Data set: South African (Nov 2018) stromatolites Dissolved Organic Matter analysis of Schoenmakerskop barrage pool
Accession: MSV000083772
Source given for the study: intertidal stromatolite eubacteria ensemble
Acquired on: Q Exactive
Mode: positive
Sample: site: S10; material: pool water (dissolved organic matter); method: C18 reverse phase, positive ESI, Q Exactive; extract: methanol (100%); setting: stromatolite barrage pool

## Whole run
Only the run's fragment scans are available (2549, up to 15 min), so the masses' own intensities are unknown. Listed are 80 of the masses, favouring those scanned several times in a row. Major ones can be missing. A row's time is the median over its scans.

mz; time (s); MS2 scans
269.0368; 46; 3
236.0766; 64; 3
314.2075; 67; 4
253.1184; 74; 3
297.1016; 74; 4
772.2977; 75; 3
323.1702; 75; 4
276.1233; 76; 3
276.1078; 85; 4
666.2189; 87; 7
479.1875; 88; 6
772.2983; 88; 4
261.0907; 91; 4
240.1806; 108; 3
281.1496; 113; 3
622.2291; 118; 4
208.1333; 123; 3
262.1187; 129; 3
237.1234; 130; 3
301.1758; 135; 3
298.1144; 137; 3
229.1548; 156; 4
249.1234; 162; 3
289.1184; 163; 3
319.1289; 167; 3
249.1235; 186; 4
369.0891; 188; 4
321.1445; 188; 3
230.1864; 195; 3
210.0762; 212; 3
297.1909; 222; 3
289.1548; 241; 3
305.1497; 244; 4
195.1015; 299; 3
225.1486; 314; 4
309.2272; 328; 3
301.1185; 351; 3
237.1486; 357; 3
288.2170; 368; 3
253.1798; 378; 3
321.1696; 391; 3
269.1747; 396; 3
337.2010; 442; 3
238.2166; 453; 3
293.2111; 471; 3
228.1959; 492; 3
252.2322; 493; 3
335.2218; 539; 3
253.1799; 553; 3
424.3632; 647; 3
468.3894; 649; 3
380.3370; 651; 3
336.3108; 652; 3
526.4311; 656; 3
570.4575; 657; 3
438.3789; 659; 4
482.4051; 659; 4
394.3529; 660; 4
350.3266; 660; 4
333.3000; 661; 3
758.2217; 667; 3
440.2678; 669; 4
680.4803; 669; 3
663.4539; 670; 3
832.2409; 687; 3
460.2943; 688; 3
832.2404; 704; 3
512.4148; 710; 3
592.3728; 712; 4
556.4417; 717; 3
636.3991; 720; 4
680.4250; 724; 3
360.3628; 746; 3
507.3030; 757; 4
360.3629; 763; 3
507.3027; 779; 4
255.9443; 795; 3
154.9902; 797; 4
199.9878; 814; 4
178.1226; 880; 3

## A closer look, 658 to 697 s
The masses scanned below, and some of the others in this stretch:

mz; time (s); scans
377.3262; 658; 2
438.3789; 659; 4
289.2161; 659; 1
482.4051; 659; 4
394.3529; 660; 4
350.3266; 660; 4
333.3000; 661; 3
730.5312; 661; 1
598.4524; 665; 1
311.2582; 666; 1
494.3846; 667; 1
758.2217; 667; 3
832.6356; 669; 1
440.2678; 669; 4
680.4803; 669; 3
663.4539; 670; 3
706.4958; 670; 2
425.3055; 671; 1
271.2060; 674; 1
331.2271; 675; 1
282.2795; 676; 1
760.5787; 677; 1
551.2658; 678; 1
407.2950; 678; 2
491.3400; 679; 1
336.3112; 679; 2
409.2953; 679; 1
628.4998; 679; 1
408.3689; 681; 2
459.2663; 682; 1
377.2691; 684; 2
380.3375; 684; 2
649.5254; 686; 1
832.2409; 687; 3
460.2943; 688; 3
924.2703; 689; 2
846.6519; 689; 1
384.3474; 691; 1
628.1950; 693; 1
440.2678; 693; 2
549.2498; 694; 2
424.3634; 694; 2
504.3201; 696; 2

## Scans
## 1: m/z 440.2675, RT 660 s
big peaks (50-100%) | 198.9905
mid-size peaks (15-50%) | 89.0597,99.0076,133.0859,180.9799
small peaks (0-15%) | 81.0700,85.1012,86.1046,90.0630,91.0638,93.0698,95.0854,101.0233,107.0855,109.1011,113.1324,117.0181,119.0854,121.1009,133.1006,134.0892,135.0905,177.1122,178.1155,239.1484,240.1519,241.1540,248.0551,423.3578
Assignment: Likely formula C20H38O7S ([M+NH4]+, ion C20H42NO7S+). Likely class: Fatty Acyls.
Structure candidates for C20H38O7S [M+NH4]+, most likely first: Docusate, CCCCC(CC)COC(=O)CC(C(=O)OCC(CC)CCCC)S(=O)(=O)O: 0.07 | 4-(5,8-diethyldodecan-6-yloxy)-4-oxo-3-sulfobutanoic acid, CCCCC(CC)CC(OC(=O)C(CC(=O)O)S(=O)(=O)O)C(CC)CCCC: 0.03 | CCCCCC(C)(C)OC(=O)CC(C(=O)OC(C)(C)CCCCC)S(=O)(=O)O: 0.03 | other: 0.87
Fragment ions: 85.1012 C6H13+ | 89.0597 C4H9O2+ | 95.0854 C7H11+ | 99.0076 C4H3O3+ | 101.0233 C4H5O3+ | 117.0181 C4H5O4+ | 133.0859 C6H13O3+ | 180.9799 C4H5O6S+ | 198.9905 C4H7O7S+ | 239.1484 C10H23O6+

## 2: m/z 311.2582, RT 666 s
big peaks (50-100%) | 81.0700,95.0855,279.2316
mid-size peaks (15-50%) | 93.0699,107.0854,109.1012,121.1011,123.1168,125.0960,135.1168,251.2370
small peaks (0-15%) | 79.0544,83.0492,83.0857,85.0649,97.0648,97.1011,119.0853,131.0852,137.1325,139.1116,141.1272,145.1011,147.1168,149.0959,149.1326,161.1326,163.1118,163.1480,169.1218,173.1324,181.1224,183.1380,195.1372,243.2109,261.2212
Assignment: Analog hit: FA 18:2;O | [M+H]+ | delta +14.0157 | +CH2. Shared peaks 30, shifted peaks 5. That gives C19H34O3 ([M+H]+). Most simply one more CH2 (methylated form or homolog), position undetermined. The scaffold is a hypothesis.
Fragment ions: 79.0544 C6H7+ | 81.0700 C6H9+ | 83.0857 C6H11+ | 93.0699 C7H9+ | 95.0855 C7H11+ | 97.1011 C7H13+ | 107.0854 C8H11+ | 109.1012 C8H13+ | 119.0853 C9H11+ | 123.1168 C9H15+ | 125.0960 C8H13O+ | 131.0852 C10H11+ | 135.1168 C10H15+ | 137.1325 C10H17+ | 139.1116 C9H15O+ | 141.1272 C9H17O+ | 145.1011 C11H13+ | 147.1168 C11H15+ | 149.1326 C11H17+ | 161.1326 C12H17+ | 163.1118 C11H15O+ | 163.1480 C12H19+ | 195.1372 C12H19O2+ | 243.2109 C18H27+ | 251.2370 C17H31O+ (C2H4O2 lost) | 261.2212 C18H29O+ | 279.2316 C18H31O2+ (CH4O lost)

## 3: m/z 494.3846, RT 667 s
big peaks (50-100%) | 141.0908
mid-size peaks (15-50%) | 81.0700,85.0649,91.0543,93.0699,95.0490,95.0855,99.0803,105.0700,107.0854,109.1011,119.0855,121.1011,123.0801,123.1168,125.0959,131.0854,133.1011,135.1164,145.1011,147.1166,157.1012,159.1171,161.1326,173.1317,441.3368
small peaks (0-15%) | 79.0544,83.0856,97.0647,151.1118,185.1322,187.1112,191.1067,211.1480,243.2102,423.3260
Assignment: Composition C29H52NO5+; not identified further.
Fragment ions: 79.0544 C6H7+ | 81.0700 C6H9+ | 83.0856 C6H11+ | 85.0649 C5H9O+ | 91.0543 C7H7+ | 93.0699 C7H9+ | 95.0490 C6H7O+ | 95.0855 C7H11+ | 97.0647 C6H9O+ | 99.0803 C6H11O+ | 105.0700 C8H9+ | 107.0854 C8H11+ | 109.1011 C8H13+ | 119.0855 C9H11+ | 123.0801 C8H11O+ | 123.1168 C9H15+ | 125.0959 C8H13O+ | 131.0854 C10H11+ | 133.1011 C10H13+ | 135.1164 C10H15+ | 141.0908 C8H13O2+ | 145.1011 C11H13+ | 147.1166 C11H15+ | 151.1118 C10H15O+ | 157.1012 C12H13+ | 159.1171 C12H15+ | 161.1326 C12H17+ | 173.1317 C13H17+ | 185.1322 C14H17+ | 187.1112 C13H15O+ | 191.1067 C12H15O2+ | 211.1480 C16H19+ | 243.2102 C18H27+ | 423.3260 C29H43O2+ | 441.3368 C29H45O3+ (2 H2O + NH3 lost)

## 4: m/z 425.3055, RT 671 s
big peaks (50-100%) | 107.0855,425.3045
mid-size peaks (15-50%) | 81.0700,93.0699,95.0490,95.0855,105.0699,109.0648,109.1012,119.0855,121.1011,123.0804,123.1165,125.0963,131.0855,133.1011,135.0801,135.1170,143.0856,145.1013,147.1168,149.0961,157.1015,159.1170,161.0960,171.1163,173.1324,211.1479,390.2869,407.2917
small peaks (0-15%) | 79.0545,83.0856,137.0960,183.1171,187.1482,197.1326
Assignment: Composition C28H41O3+; not identified further.
Fragment ions: 79.0545 C6H7+ | 81.0700 C6H9+ | 83.0856 C6H11+ | 93.0699 C7H9+ | 95.0490 C6H7O+ | 95.0855 C7H11+ | 105.0699 C8H9+ | 107.0855 C8H11+ | 109.0648 C7H9O+ | 109.1012 C8H13+ | 119.0855 C9H11+ | 123.0804 C8H11O+ | 123.1165 C9H15+ | 125.0963 C8H13O+ | 131.0855 C10H11+ | 133.1011 C10H13+ | 135.0801 C9H11O+ | 135.1170 C10H15+ | 137.0960 C9H13O+ | 143.0856 C11H11+ | 145.1013 C11H13+ | 147.1168 C11H15+ | 149.0961 C10H13O+ | 157.1015 C12H13+ | 159.1170 C12H15+ | 161.0960 C11H13O+ | 171.1163 C13H15+ | 173.1324 C13H17+ | 183.1171 C14H15+ | 187.1482 C14H19+ | 197.1326 C15H17+ | 211.1479 C16H19+ | 425.3045 precursor

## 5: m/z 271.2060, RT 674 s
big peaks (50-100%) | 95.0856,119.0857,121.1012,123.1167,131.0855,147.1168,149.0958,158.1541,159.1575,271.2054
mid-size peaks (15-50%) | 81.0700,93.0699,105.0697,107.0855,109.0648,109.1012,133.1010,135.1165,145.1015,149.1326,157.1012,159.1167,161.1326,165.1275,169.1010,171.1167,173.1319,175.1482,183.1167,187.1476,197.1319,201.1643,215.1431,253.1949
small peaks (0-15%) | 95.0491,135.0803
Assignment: Composition C19H27O+; not identified further.
Fragment ions: 81.0700 C6H9+ | 93.0699 C7H9+ | 95.0491 C6H7O+ | 95.0856 C7H11+ | 105.0697 C8H9+ | 107.0855 C8H11+ | 109.0648 C7H9O+ | 109.1012 C8H13+ | 119.0857 C9H11+ | 123.1167 C9H15+ | 131.0855 C10H11+ | 133.1010 C10H13+ | 135.0803 C9H11O+ | 135.1165 C10H15+ | 145.1015 C11H13+ | 147.1168 C11H15+ | 149.0958 C10H13O+ | 149.1326 C11H17+ | 157.1012 C12H13+ | 159.1167 C12H15+ | 161.1326 C12H17+ | 165.1275 C11H17O+ | 169.1010 C13H13+ | 171.1167 C13H15+ | 173.1319 C13H17+ (C6H10O lost) | 175.1482 C13H19+ (C6H8O lost) | 183.1167 C14H15+ (C5H12O lost) | 187.1476 C14H19+ (C5H8O lost) | 197.1319 C15H17+ (C4H10O lost) | 201.1643 C15H21+ (C4H6O lost) | 215.1431 C15H19O+ (C4H8 lost) | 253.1949 C19H25+ (H2O lost) | 271.2054 precursor

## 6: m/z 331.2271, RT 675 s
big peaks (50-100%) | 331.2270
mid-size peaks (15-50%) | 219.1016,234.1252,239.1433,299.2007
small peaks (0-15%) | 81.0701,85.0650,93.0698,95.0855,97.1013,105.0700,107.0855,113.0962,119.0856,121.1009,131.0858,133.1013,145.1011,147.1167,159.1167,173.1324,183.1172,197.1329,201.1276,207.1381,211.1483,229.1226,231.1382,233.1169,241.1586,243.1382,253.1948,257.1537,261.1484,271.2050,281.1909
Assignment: Composition C21H31O3+; not identified further.
Fragment ions: 81.0701 C6H9+ | 85.0650 C5H9O+ | 93.0698 C7H9+ | 95.0855 C7H11+ | 97.1013 C7H13+ | 105.0700 C8H9+ | 107.0855 C8H11+ | 113.0962 C7H13O+ | 119.0856 C9H11+ | 131.0858 C10H11+ | 133.1013 C10H13+ | 145.1011 C11H13+ | 147.1167 C11H15+ | 159.1167 C12H15+ | 173.1324 C13H17+ | 183.1172 C14H15+ | 197.1329 C15H17+ | 201.1276 C14H17O+ | 207.1381 C13H19O2+ | 211.1483 C16H19+ | 219.1016 C13H15O3+ | 229.1226 C15H17O2+ | 231.1382 C15H19O2+ | 233.1169 C14H17O3+ (C7H14 lost) | 234.1252 C14H18O3+• | 241.1586 C17H21O+ (C4H10O2 lost) | 243.1382 C16H19O2+ (C5H12O lost) | 253.1948 C19H25+ (C2H6O3 lost) | 257.1537 C17H21O2+ (C4H10O lost) | 261.1484 C16H21O3+ (C5H10 lost) | 271.2050 C19H27O+ (C2H4O2 lost) | 299.2007 C20H27O2+ (CH4O lost) | 331.2270 precursor

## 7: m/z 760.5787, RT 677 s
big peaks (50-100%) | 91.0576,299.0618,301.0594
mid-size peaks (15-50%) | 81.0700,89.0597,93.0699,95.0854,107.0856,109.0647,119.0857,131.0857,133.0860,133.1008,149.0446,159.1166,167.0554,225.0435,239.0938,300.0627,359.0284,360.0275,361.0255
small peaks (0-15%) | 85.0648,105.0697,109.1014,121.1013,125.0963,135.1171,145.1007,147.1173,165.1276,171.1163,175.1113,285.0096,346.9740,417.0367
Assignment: Reads as siloxane background ion.

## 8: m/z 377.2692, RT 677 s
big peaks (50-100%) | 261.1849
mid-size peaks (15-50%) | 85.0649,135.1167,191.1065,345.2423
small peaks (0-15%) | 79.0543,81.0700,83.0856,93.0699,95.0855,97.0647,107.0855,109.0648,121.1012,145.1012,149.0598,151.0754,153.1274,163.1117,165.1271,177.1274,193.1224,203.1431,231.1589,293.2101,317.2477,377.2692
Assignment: Likely formula C23H36O4 ([M+H]+, ion C23H37O4+).
Fragment ions: 81.0700 C6H9+ | 85.0649 C5H9O+ | 93.0699 C7H9+ | 95.0855 C7H11+ | 97.0647 C6H9O+ | 107.0855 C8H11+ | 135.1167 C10H15+ | 153.1274 C10H17O+ | 191.1065 C12H15O2+ | 203.1431 C14H19O+ | 231.1589 C12H23O4+ | 261.1849 C17H25O2+ | 345.2423 C22H33O3+ (CH4O lost) | 377.2692 precursor

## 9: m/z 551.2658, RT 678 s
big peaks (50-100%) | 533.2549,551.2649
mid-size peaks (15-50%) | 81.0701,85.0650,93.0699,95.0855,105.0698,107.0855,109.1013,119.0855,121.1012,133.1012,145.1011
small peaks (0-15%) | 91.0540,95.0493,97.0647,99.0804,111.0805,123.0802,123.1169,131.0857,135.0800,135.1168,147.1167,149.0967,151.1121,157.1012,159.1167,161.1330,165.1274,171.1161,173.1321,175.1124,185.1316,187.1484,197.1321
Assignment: Likely formula C33H34N4O4 ([M+H]+, ion C33H35N4O4+). Likely class: Tetrapyrroles and derivatives. A better scan would help confirm this.
Fragment ions: 81.0701 C6H9+ | 85.0650 C5H9O+ | 91.0540 C7H7+ | 93.0699 C7H9+ | 95.0493 C6H7O+ | 95.0855 C7H11+ | 97.0647 C6H9O+ | 99.0804 C6H11O+ | 105.0698 C8H9+ | 107.0855 C8H11+ | 109.1013 C8H13+ | 111.0805 C7H11O+ | 119.0855 C9H11+ | 123.0802 C8H11O+ | 123.1169 C9H15+ | 131.0857 C10H11+ | 133.1012 C10H13+ | 135.0800 C9H11O+ | 135.1168 C10H15+ | 145.1011 C11H13+ | 147.1167 C11H15+ | 149.0967 C10H13O+ | 151.1121 C10H15O+ | 157.1012 C12H13+ | 159.1167 C12H15+ | 161.1330 C12H17+ | 165.1274 C11H17O+ | 171.1161 C13H15+ | 173.1321 C13H17+ | 175.1124 C12H15O+ | 185.1316 C14H17+ | 187.1484 C14H19+ | 197.1321 C15H17+ | 533.2549 C33H33N4O3+ (H2O lost) | 551.2649 precursor

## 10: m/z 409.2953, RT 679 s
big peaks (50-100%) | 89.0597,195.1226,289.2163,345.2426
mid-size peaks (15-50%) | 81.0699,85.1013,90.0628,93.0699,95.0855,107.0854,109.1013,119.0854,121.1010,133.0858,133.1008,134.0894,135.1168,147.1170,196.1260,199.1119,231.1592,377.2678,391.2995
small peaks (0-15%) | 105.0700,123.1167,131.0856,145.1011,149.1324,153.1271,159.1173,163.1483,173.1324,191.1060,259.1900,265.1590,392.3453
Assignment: Likely formula C24H40O5 ([M+H]+, ion C24H41O5+).
Fragment ions: 81.0699 C6H9+ | 85.1013 C6H13+ | 93.0699 C7H9+ | 95.0855 C7H11+ | 105.0700 C8H9+ | 107.0854 C8H11+ | 109.1013 C8H13+ | 119.0854 C9H11+ | 123.1167 C9H15+ | 131.0856 C10H11+ | 133.1008 C10H13+ | 135.1168 C10H15+ | 145.1011 C11H13+ | 147.1170 C11H15+ | 149.1324 C11H17+ | 153.1271 C10H17O+ | 159.1173 C12H15+ | 163.1483 C12H19+ | 173.1324 C13H17+ | 191.1060 C12H15O2+ | 195.1226 C8H19O5+ | 199.1119 C14H15O+ | 231.1592 C12H23O4+ | 259.1900 C14H27O4+ | 289.2163 C19H29O2+ | 345.2426 C22H33O3+ | 377.2678 C23H37O4+ (CH4O lost)

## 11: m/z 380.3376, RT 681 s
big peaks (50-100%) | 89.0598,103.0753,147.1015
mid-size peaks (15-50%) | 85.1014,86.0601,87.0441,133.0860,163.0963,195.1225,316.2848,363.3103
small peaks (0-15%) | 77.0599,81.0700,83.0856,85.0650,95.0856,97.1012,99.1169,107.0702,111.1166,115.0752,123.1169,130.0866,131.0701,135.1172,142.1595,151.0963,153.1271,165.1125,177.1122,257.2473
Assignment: Composition C20H46NO5+; not identified further. Likely class: Organooxygen compounds.
Fragment ions: 77.0599 C3H9O2+ | 83.0856 C6H11+ | 85.1014 C6H13+ | 87.0441 C4H7O2+ | 95.0856 C7H11+ | 97.1012 C7H13+ | 103.0753 C5H11O2+ | 107.0702 C4H11O3+ | 111.1166 C8H15+ | 115.0752 C6H11O2+ | 131.0701 C6H11O3+ | 147.1015 C7H15O3+ | 163.0963 C7H15O4+ | 195.1225 C8H19O5+ | 316.2848 C18H38NO3+ | 363.3103 C20H43O5+ (NH3 lost)

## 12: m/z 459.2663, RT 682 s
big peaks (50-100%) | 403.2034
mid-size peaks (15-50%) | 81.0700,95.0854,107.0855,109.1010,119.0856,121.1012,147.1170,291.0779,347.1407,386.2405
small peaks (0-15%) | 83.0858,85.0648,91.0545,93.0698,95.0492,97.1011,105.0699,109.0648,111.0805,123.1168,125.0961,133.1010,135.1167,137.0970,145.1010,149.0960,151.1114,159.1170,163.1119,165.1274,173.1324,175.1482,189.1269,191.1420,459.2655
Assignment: Neutral losses: C4H8 to 403.2034. Fragments with one fitting formula: 173.1324 C13H17+, 165.1274 C11H17O+, 163.1119 C11H15O+, 159.1170 C12H15+, 151.1114 C10H15O+, 149.0960 C10H13O+, 147.1170 C11H15+, 145.1010 C11H13+, 135.1167 C10H15+, 133.1010 C10H13+, 125.0961 C8H13O+, 123.1168 C9H15+, 119.0856 C9H11+, 111.0805 C7H11O+, 109.1010 C8H13+, 109.0648 C7H9O+, 107.0855 C8H11+, 105.0699 C8H9+, 97.1011 C7H13+, 95.0854 C7H11+, 95.0492 C6H7O+, 93.0698 C7H9+, 91.0545 C7H7+, 85.0648 C5H9O+, 83.0858 C6H11+, 81.0700 C6H9+. Candidate ion formulas, none certain: C27H40O4P+ 0.20.

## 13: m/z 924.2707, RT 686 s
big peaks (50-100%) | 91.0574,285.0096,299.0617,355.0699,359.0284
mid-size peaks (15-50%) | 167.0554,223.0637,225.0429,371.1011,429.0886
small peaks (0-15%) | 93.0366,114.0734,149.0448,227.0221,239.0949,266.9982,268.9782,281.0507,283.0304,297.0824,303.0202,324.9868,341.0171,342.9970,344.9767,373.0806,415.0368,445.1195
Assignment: Reads as siloxane background ion.

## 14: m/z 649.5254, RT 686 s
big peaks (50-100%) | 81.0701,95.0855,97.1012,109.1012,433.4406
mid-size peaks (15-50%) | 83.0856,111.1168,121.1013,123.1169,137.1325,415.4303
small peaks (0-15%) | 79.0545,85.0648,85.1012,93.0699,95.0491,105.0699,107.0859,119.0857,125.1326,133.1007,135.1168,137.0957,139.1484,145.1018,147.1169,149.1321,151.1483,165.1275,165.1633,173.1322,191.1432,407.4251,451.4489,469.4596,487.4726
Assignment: Composition C36H73O9+; not identified further. Likely class: Fatty Acyls.
Fragment ions: 79.0545 C6H7+ | 81.0701 C6H9+ | 83.0856 C6H11+ | 85.0648 C5H9O+ | 85.1012 C6H13+ | 93.0699 C7H9+ | 95.0491 C6H7O+ | 95.0855 C7H11+ | 97.1012 C7H13+ | 105.0699 C8H9+ | 107.0859 C8H11+ | 109.1012 C8H13+ | 111.1168 C8H15+ | 119.0857 C9H11+ | 123.1169 C9H15+ | 125.1326 C9H17+ | 133.1007 C10H13+ | 135.1168 C10H15+ | 137.0957 C9H13O+ | 137.1325 C10H17+ | 139.1484 C10H19+ | 145.1018 C11H13+ | 147.1169 C11H15+ | 149.1321 C11H17+ | 151.1483 C11H19+ | 165.1275 C11H17O+ | 165.1633 C12H21+ | 173.1322 C13H17+ | 191.1432 C13H19O+ | 407.4251 C28H55O+ | 487.4726 C30H63O4+

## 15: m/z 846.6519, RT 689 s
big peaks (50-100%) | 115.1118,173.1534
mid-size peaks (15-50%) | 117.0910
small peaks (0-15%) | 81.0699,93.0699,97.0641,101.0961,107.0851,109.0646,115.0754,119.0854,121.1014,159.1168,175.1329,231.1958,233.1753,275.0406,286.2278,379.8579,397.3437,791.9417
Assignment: Likely formula C43H88O14 ([M+NH4]+, ion C43H92NO14+). Likely class: Organooxygen compounds.
Structure candidates for C43H88O14 [M+NH4]+, most likely first: CCCCOCC(C)OCC(C)OCC(C)OCC(C)OCC(C)OCC(C)OCC(C)OCC(C)OCC(C)OCC(C)OCC(C)OCC(C)OCC(C)O (in silico): 0.17 | CCCCOC(C)COC(C)COC(C)COC(C)COC(C)COC(C)COC(C)COC(C)COC(C)COC(C)COC(C)COC(C)COC(C)CO: 0.09 | other: 0.74
Fragment ions: 81.0699 C6H9+ | 93.0699 C7H9+ | 97.0641 C6H9O+ | 101.0961 C6H13O+ | 107.0851 C8H11+ | 109.0646 C7H9O+ | 115.0754 C6H11O2+ | 115.1118 C7H15O+ | 117.0910 C6H13O2+ | 119.0854 C9H11+ | 159.1168 C12H15+ | 173.1534 C10H21O2+ | 175.1329 C9H19O3+ | 231.1958 C13H27O3+ | 233.1753 C12H25O4+ | 275.0406 C10H11O9+

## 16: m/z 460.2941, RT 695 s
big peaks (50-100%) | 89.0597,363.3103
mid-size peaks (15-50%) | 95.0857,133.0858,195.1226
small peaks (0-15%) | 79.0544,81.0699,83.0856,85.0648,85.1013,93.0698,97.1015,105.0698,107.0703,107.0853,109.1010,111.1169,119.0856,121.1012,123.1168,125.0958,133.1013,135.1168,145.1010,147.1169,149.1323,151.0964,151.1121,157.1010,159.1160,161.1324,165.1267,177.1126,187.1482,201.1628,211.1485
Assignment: [M+NH4]+ of C20H42O8S; a weak lead is CCCCCCCCCCCCOCCOCCOCCOCCOS(=O)(=O)O or something close to it. Likely class: Organic sulfuric acids and derivatives.
Fragment ions: 81.0699 C6H9+ | 83.0856 C6H11+ | 85.1013 C6H13+ | 89.0597 C4H9O2+ | 93.0698 C7H9+ | 95.0857 C7H11+ | 97.1015 C7H13+ | 105.0698 C8H9+ | 107.0703 C4H11O3+ | 107.0853 C8H11+ | 109.1010 C8H13+ | 119.0856 C9H11+ | 123.1168 C9H15+ | 125.0958 C8H13O+ | 133.0858 C6H13O3+ | 133.1013 C10H13+ | 135.1168 C10H15+ | 145.1010 C11H13+ | 147.1169 C11H15+ | 149.1323 C11H17+ | 151.0964 C6H15O4+ | 157.1010 C12H13+ | 159.1160 C12H15+ | 161.1324 C12H17+ | 165.1267 C11H17O+ | 177.1126 C8H17O4+ | 187.1482 C14H19+ | 195.1226 C8H19O5+ | 201.1628 C15H21+ | 363.3103 C20H43O5+ (H3NO3S lost)

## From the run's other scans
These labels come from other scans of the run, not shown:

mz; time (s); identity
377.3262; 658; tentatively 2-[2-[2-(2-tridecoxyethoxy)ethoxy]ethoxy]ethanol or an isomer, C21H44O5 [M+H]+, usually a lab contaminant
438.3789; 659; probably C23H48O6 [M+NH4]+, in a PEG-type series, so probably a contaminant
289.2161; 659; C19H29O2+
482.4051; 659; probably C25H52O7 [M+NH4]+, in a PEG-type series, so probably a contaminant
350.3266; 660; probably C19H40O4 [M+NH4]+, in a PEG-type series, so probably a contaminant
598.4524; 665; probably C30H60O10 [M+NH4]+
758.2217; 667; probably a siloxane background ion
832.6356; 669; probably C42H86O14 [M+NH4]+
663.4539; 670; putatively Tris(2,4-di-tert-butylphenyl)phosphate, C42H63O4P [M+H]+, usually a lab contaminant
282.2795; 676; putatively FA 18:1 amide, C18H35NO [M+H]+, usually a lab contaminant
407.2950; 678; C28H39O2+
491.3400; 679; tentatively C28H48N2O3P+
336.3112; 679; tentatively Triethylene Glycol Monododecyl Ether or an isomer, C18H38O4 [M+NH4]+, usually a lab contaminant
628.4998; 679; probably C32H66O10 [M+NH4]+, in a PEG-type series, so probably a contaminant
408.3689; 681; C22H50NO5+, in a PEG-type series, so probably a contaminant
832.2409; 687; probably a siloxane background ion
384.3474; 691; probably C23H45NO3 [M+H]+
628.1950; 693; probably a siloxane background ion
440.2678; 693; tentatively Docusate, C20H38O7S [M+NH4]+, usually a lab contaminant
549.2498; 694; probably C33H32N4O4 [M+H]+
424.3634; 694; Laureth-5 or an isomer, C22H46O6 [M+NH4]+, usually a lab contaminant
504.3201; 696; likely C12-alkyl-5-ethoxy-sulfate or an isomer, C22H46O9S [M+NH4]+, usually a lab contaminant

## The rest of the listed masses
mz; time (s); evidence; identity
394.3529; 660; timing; probably [M+NH4]+ of the molecule that gives 377.3262 (C21H44O5), usually a lab contaminant
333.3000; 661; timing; probably [M+H]+ of the molecule that gives 350.3266 (C19H40O4), in a PEG-type series, so probably a contaminant
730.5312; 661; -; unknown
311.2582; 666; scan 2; probably C19H34O3 [M+H]+
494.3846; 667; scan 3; C29H52NO5+
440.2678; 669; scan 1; probably C20H38O7S [M+NH4]+
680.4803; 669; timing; probably [M+NH4]+ of the molecule that gives 663.4539 (putatively Tris(2,4-di-tert-butylphenyl)phosphate), usually a lab contaminant
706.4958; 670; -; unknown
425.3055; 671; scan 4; C28H41O3+
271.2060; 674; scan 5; C19H27O+
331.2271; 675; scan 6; C21H31O3+
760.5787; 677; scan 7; probably a siloxane background ion
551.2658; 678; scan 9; probably C33H34N4O4 [M+H]+
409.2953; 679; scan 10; probably C24H40O5 [M+H]+
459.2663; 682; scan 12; unknown
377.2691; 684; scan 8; probably C23H36O4 [M+H]+
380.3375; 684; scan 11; C20H46NO5+, in a PEG-type series, so probably a contaminant
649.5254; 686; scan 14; C36H73O9+
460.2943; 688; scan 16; tentatively CCCCCCCCCCCCOCCOCCOCCOCCOS(=O)(=O)O or an isomer, C20H42O8S [M+NH4]+, usually a lab contaminant
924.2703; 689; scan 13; probably a siloxane background ion
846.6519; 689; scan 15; probably C43H88O14 [M+NH4]+

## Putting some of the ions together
- At 658 s, 2 masses probably come from one molecule, tentatively 2-[2-[2-(2-tridecoxyethoxy)ethoxy]ethoxy]ethanol or an isomer (C21H44O5), usually a lab contaminant: 377.3262 [M+H]+ and 394.3529 [M+NH4]+.
- At 660 s, 2 masses probably come from one molecule, C19H40O4, in a PEG-type series, so probably a contaminant: 350.3266 [M+NH4]+ and 333.3000 [M+H]+.
- At 670 s, 2 masses probably come from one molecule, putatively Tris(2,4-di-tert-butylphenyl)phosphate (C42H63O4P), usually a lab contaminant: 663.4539 [M+H]+ and 680.4803 [M+NH4]+.